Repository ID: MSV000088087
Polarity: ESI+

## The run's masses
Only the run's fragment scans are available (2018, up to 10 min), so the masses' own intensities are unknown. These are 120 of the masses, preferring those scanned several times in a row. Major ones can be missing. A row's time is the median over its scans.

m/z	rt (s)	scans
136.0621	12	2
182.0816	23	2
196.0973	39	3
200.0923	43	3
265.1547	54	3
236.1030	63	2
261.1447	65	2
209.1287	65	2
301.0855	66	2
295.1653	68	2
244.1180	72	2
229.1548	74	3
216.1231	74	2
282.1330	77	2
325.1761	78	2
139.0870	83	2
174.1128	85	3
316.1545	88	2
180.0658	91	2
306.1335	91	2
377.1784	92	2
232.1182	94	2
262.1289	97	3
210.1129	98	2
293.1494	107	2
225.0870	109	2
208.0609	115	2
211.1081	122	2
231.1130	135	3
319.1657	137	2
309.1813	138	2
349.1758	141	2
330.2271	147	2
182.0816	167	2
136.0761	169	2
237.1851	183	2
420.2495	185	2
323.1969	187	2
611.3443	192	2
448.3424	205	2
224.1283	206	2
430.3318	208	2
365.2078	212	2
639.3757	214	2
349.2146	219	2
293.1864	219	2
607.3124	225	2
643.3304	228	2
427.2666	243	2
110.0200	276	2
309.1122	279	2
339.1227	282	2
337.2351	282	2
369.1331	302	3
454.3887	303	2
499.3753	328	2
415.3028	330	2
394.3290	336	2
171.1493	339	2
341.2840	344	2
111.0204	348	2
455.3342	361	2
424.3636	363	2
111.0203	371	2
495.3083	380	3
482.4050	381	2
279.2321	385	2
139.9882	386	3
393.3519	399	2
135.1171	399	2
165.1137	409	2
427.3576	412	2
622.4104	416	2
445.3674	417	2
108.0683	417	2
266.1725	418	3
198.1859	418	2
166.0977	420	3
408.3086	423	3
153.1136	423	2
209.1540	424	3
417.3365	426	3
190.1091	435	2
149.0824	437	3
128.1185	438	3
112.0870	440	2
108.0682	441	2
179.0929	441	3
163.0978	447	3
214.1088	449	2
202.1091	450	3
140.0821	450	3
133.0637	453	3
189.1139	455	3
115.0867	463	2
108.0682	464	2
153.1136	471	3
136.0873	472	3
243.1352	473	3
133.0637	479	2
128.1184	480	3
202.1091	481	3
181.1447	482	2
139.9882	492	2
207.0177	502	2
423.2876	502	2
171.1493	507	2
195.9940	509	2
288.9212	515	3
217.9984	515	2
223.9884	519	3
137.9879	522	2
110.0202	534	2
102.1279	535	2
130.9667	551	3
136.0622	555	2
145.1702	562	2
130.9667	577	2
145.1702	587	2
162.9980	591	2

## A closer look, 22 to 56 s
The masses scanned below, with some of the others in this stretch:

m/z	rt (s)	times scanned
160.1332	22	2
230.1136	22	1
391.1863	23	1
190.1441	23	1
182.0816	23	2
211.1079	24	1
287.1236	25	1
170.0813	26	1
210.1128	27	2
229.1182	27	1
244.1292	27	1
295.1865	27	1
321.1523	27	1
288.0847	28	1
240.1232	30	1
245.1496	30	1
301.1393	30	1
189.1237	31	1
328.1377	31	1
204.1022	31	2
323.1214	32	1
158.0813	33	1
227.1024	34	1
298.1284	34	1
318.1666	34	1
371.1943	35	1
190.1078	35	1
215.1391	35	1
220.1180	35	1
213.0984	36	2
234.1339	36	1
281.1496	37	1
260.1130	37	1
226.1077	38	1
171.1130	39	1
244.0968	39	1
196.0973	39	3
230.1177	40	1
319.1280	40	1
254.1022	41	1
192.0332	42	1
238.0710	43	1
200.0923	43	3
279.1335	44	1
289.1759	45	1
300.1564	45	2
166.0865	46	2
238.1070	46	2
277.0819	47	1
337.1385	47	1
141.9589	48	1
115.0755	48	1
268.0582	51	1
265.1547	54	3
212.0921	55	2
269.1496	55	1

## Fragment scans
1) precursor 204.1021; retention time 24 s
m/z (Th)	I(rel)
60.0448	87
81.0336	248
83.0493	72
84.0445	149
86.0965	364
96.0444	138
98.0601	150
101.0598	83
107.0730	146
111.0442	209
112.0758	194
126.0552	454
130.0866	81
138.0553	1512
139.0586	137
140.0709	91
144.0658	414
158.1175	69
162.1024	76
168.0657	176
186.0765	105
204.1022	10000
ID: Ion formula probably C12H14NO2+. (p = 0.77)

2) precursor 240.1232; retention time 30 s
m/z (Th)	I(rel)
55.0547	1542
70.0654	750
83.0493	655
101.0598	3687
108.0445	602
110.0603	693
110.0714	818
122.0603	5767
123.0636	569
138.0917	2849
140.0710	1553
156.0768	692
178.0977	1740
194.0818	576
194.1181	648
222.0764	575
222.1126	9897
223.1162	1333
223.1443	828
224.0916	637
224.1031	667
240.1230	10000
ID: Fragments: 222.1126 C12H16NO3+, 140.0710 C7H10NO2+, 138.0917 C8H12NO+, 122.0603 C7H8NO+, 101.0598 C5H9O2+, 55.0547 C4H7+. The ion is C12H18NO4+. (p = 0.99)

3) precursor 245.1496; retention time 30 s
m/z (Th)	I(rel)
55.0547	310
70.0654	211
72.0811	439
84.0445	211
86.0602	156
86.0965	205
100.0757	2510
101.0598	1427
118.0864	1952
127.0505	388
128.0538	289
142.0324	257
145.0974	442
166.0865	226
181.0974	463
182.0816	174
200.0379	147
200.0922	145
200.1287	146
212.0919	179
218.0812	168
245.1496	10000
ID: Fragment formulas: 118.0864 C5H12NO2+, 101.0598 C5H9O2+, 100.0757 C5H10NO+. The ion is C11H21N2O4+. (p = 0.98)

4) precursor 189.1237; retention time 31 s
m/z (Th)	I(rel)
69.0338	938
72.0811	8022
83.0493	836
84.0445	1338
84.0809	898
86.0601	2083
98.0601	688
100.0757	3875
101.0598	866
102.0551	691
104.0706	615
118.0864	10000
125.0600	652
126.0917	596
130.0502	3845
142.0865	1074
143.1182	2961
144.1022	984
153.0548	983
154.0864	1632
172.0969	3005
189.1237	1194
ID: Fragment formulas: 130.0502 C5H8NO3+, 118.0864 C5H12NO2+, 100.0757 C5H10NO+, 72.0811 C4H10N+. Ion C8H17N2O3+, likely [M+H]+ of C8H16N2O3; structure open. (p = 0.94).
Candidates for C8H16N2O3 [M+H]+, with the chance of each:
- Ala-Val, CC(N)C(=O)NC(C(=O)O)C(C)C (0.14)
- 2-(3-aminopropanoylamino)-3-methylbutanoic acid, CC(C)C(NC(=O)CCN)C(=O)O (0.04)
- not listed (0.82)

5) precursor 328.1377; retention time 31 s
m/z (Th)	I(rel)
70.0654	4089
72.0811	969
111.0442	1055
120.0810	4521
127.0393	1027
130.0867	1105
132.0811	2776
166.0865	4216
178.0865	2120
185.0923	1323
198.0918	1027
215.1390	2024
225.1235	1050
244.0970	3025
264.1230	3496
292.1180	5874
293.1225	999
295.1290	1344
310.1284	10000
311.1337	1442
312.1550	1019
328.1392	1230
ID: Ion formula probably C15H22NO7+. This scan alone may not settle the call. (p = 0.54)

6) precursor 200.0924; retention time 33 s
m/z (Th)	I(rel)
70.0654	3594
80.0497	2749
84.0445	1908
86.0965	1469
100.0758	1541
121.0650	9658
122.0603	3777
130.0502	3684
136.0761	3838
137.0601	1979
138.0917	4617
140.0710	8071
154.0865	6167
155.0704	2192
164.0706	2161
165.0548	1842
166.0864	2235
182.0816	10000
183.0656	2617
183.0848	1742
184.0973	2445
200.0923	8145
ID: Fragment formulas: 182.0816 C9H12NO3+, 140.0710 C7H10NO2+, 121.0650 C8H9O+. The ion is C9H14NO4+. (p = 0.92)

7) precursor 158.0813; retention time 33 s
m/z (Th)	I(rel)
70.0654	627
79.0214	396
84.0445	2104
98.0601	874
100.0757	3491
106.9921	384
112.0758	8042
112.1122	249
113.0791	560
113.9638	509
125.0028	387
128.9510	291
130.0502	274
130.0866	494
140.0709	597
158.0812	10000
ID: Ion C7H12NO3+, likely [M+H]+ of C7H11NO3; structure open. (p = 0.86).
Candidates for C7H11NO3 [M+H]+, with the chance of each:
- 1-ethyl-5-oxopyrrolidine-2-carboxylic acid, CCN1C(=O)CCC1C(=O)O (0.16)
- N-acetylproline, CC(=O)N1CCCC1C(=O)O (0.03)
- not listed (0.81)

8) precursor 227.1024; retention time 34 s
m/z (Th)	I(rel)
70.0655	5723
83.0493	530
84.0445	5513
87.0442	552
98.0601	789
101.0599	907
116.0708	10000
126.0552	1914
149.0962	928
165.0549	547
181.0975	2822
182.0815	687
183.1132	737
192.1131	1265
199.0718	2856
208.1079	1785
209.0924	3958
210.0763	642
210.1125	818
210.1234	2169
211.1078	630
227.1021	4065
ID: Fragment formulas: 209.0924 C10H13N2O3+, 199.0718 C8H11N2O4+, 181.0975 C9H13N2O2+, 116.0708 C5H10NO2+, 84.0445 C4H6NO+, 70.0655 C4H8N+. The ion is C10H15N2O4+. (p = 1.00) Class: Carboxylic acids and derivatives.

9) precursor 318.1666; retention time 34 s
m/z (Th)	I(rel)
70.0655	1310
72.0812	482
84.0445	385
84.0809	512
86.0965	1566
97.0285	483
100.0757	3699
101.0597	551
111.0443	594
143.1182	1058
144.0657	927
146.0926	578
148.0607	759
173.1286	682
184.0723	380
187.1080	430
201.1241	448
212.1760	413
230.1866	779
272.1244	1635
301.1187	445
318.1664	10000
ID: Ion C13H24N3O6+, likely [M+H]+ of C13H23N3O6; structure open. This scan alone may not settle the call. (p = 0.78)

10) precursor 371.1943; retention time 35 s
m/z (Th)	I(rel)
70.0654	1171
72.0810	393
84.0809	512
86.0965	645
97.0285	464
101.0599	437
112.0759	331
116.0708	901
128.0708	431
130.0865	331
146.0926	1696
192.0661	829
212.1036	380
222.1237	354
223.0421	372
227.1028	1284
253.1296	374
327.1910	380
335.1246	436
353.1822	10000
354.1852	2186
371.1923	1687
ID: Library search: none. No formula scored well. By mass alone: 146.0926 C5H12N3O2+, 116.0708 C5H10NO2+, 86.0965 C5H12N+, 84.0809 C5H10N+, 70.0654 C4H8N+.

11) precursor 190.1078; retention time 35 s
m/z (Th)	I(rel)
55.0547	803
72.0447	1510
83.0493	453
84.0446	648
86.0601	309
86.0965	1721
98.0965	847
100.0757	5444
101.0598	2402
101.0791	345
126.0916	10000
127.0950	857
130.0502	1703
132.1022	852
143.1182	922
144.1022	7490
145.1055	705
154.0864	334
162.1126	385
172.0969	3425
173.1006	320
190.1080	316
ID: Assigned product ions: 172.0969 C8H14NO3+, 144.1022 C7H14NO2+, 126.0916 C7H12NO+, 100.0757 C5H10NO+. The ion is C8H16NO4+. (p = 1.00) Class: Carboxylic acids and derivatives.

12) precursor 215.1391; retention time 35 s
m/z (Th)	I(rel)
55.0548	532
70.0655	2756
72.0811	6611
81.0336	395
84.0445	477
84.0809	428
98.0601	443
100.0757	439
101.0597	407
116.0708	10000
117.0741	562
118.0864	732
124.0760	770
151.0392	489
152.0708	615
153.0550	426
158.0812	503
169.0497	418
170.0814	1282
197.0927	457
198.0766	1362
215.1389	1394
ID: [M+H]+ of C10H18N2O3. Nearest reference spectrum Valylproline, CC(C)C(N)C(=O)N1CCCC1C(=O)O; the fit is partial, so an isomer is as likely. Class: Organic acids and derivatives / Carboxylic acids and derivatives.

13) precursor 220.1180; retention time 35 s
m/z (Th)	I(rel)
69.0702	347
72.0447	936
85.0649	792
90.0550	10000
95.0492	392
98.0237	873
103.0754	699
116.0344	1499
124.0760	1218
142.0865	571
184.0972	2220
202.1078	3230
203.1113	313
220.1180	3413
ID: Fragments: 202.1078 C9H16NO4+, 184.0972 C9H14NO3+, 116.0344 C4H6NO3+, 90.0550 C3H8NO2+. Putatively pantothenic acid (C9H17NO5, [M+H]+): CC(C)(CO)C(O)C(=O)NCCC(=O)O. Compound class: Organic oxygen compounds / Organooxygen compounds.

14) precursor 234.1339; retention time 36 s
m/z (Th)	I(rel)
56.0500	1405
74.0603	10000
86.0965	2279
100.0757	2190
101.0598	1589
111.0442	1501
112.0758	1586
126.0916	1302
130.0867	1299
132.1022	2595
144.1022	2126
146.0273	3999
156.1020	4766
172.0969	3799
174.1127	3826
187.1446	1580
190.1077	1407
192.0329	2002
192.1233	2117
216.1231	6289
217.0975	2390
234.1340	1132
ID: Ion C10H20NO5+, likely [M+H]+ of C10H19NO5; structure open. (p = 0.89)

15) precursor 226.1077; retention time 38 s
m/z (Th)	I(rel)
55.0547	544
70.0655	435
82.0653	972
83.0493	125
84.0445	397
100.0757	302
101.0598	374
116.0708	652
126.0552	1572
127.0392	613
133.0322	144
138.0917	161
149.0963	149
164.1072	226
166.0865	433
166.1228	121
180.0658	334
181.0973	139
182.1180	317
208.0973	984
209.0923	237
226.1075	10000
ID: Peaks explained: 208.0973 C11H14NO3+, 127.0392 C6H7O3+, 126.0552 C6H8NO2+, 116.0708 C5H10NO2+, 82.0653 C5H8N+, 55.0547 C4H7+. Ion C11H16NO4+, likely [M+H]+ of C11H15NO4; structure open. (p = 0.75)

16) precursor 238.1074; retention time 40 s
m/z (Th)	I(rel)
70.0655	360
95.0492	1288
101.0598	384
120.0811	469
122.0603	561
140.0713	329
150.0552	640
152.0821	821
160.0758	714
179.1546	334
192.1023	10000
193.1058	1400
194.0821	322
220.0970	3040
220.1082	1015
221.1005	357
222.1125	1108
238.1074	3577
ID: Ion C12H16NO4+, likely [M+H]+ of C12H15NO4; structure open. (p = 0.93) Class: Carboxylic acids and derivatives.

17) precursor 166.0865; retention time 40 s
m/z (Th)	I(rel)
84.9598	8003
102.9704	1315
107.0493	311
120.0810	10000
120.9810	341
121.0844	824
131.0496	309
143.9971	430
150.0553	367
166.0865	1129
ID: Ion C9H12NO2+, likely [M+H]+ of C9H11NO2; structure open. (p = 0.97).
Candidates for C9H11NO2 [M+H]+, with the chance of each:
- Phenylalanine, NC(Cc1ccccc1)C(=O)O (0.41)
- not listed (0.59)

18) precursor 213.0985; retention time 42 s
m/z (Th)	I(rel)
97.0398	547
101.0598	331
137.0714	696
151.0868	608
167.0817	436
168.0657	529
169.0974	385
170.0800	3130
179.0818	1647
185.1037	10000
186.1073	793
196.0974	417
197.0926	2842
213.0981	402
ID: Assigned product ions: 185.1037 C7H13N4O2+, 137.0714 C7H9N2O+, 97.0398 C4H5N2O+. Ion C8H13N4O3+, likely [M+H]+ of C8H12N4O3; structure open. (p = 0.92).
Candidates for C8H12N4O3 [M+H]+, with the chance of each:
- CN(C=O)c1c(N)n(C)c(=O)n(C)c1=O (0.48)
- not listed (0.52)

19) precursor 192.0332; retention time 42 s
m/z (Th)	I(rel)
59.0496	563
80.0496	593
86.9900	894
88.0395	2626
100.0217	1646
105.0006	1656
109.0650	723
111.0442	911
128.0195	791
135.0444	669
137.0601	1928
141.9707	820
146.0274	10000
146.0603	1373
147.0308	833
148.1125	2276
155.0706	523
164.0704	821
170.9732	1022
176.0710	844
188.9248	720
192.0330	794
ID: Peaks explained: 146.0274 C5H8NO2S+, 105.0006 C3H5O2S+, 88.0395 C3H6NO2+. Ion C6H10NO4S+, likely [M+H]+ of C6H9NO4S; structure open. (p = 0.73). Class: Carboxylic acids and derivatives.
Candidates for C6H9NO4S [M+H]+, with the chance of each:
- 2-methyl-1,3-thiazolidine-2,4-dicarboxylic acid, CC1(C(=O)O)NC(C(=O)O)CS1 (0.14)
- not listed (0.86)

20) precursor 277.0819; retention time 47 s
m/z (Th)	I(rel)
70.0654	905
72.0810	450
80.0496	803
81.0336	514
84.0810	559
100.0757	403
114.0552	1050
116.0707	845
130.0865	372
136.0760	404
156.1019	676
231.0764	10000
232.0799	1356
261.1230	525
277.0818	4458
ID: Fragments: 231.0764 C12H11N2O3+, 114.0552 C5H8NO2+, 70.0654 C4H8N+. Ion C13H13N2O5+; neutral C13H12N2O5, RDBE 9; structure open.

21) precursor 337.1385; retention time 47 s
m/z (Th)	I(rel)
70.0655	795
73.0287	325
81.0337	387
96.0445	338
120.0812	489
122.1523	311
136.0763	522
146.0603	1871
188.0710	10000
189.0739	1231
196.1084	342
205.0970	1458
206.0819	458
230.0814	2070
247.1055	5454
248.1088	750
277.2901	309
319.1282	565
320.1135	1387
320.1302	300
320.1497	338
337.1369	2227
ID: Assigned product ions: 320.1135 C16H18NO6+, 230.0814 C13H12NO3+, 205.0970 C11H13N2O2+, 188.0710 C11H10NO2+, 146.0603 C9H8NO+, 70.0655 C4H8N+. Ion C16H21N2O6+, likely [M+H]+ of C16H20N2O6; structure open. (p = 0.94).
Candidates for C16H20N2O6 [M+H]+, with the chance of each:
- NC(Cc1cn(C2OC(CO)C(O)C2O)c2ccccc12)C(=O)O (in silico) (0.15)
- NC(Cc1cn(C2OCC(O)C(O)C2O)c2ccccc12)C(=O)O (0.07)
- not listed (0.78)

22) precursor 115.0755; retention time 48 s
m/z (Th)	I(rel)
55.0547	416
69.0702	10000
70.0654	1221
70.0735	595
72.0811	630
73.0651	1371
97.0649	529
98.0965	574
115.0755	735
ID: Assigned product ions: 97.0649 C6H9O+, 73.0651 C4H9O+, 69.0702 C5H9+, 55.0547 C4H7+. Gamma-Caprolactone, C6H10O2, [M+H]+, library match (level 2). SMILES CCC1CCC(=O)O1

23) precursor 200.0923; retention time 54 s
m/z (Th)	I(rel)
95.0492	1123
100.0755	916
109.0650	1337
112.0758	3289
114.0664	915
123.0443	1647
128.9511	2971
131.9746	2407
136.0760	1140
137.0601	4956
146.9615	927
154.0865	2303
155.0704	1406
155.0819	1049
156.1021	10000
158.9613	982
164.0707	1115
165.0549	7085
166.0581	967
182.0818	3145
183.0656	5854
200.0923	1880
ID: Assigned ions: 183.0656 C9H11O4+, 182.0818 C9H12NO3+, 165.0549 C9H9O3+, 156.1021 C8H14NO2+, 137.0601 C8H9O2+, 112.0758 C6H10NO+. The ion is C9H14NO4+. (p = 0.95)

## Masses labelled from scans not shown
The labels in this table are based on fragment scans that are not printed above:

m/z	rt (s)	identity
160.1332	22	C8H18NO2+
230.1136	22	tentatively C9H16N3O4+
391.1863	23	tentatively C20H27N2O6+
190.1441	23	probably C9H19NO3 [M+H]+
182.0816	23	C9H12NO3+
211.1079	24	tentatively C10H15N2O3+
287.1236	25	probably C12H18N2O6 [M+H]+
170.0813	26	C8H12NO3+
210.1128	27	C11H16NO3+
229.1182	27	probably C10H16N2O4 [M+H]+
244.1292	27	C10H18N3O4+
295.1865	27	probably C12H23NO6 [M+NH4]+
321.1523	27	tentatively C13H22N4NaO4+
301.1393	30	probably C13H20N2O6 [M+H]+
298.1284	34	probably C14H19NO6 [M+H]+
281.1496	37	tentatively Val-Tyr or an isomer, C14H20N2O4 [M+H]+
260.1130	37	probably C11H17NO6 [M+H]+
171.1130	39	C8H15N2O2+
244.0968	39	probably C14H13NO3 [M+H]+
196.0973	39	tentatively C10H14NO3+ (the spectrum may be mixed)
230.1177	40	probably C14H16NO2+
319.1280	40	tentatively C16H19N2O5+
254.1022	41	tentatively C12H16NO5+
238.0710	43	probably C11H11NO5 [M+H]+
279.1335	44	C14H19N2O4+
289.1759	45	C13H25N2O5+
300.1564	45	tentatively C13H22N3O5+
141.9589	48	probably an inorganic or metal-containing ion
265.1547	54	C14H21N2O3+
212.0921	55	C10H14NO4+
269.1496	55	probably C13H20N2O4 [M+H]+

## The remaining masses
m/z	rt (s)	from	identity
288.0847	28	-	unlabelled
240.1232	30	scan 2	C12H18NO4+
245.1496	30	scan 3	C11H21N2O4+
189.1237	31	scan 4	probably C8H16N2O3 [M+H]+
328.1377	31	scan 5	tentatively C15H22NO7+
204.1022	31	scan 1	tentatively C12H14NO2+
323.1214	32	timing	probably [M+Na]+ of the molecule that gives 301.1393 (C13H20N2O6)
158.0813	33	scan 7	probably C7H11NO3 [M+H]+
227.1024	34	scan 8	C10H15N2O4+
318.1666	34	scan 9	probably C13H23N3O6 [M+H]+
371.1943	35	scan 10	unlabelled
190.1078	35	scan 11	C8H16NO4+
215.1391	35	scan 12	tentatively Valylproline or an isomer, C10H18N2O3 [M+H]+
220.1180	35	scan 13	putatively pantothenic acid, C9H17NO5 [M+H]+
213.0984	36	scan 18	probably C8H12N4O3 [M+H]+
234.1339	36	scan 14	probably C10H19NO5 [M+H]+
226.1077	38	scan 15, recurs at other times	probably C11H15NO4 [M+H]+ (perhaps background, or a peak's tail)
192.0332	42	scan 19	probably C6H9NO4S [M+H]+
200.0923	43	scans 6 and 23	C9H14NO4+
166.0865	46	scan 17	probably C9H11NO2 [M+H]+
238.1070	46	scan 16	probably C12H15NO4 [M+H]+
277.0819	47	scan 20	C13H13N2O5+
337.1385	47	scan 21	probably C16H20N2O6 [M+H]+
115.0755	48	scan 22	putatively Gamma-Caprolactone, C6H10O2 [M+H]+
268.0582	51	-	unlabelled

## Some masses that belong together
- At 30 s, 2 masses probably come from one molecule, C13H20N2O6: 301.1393 [M+H]+ and 323.1214 [M+Na]+.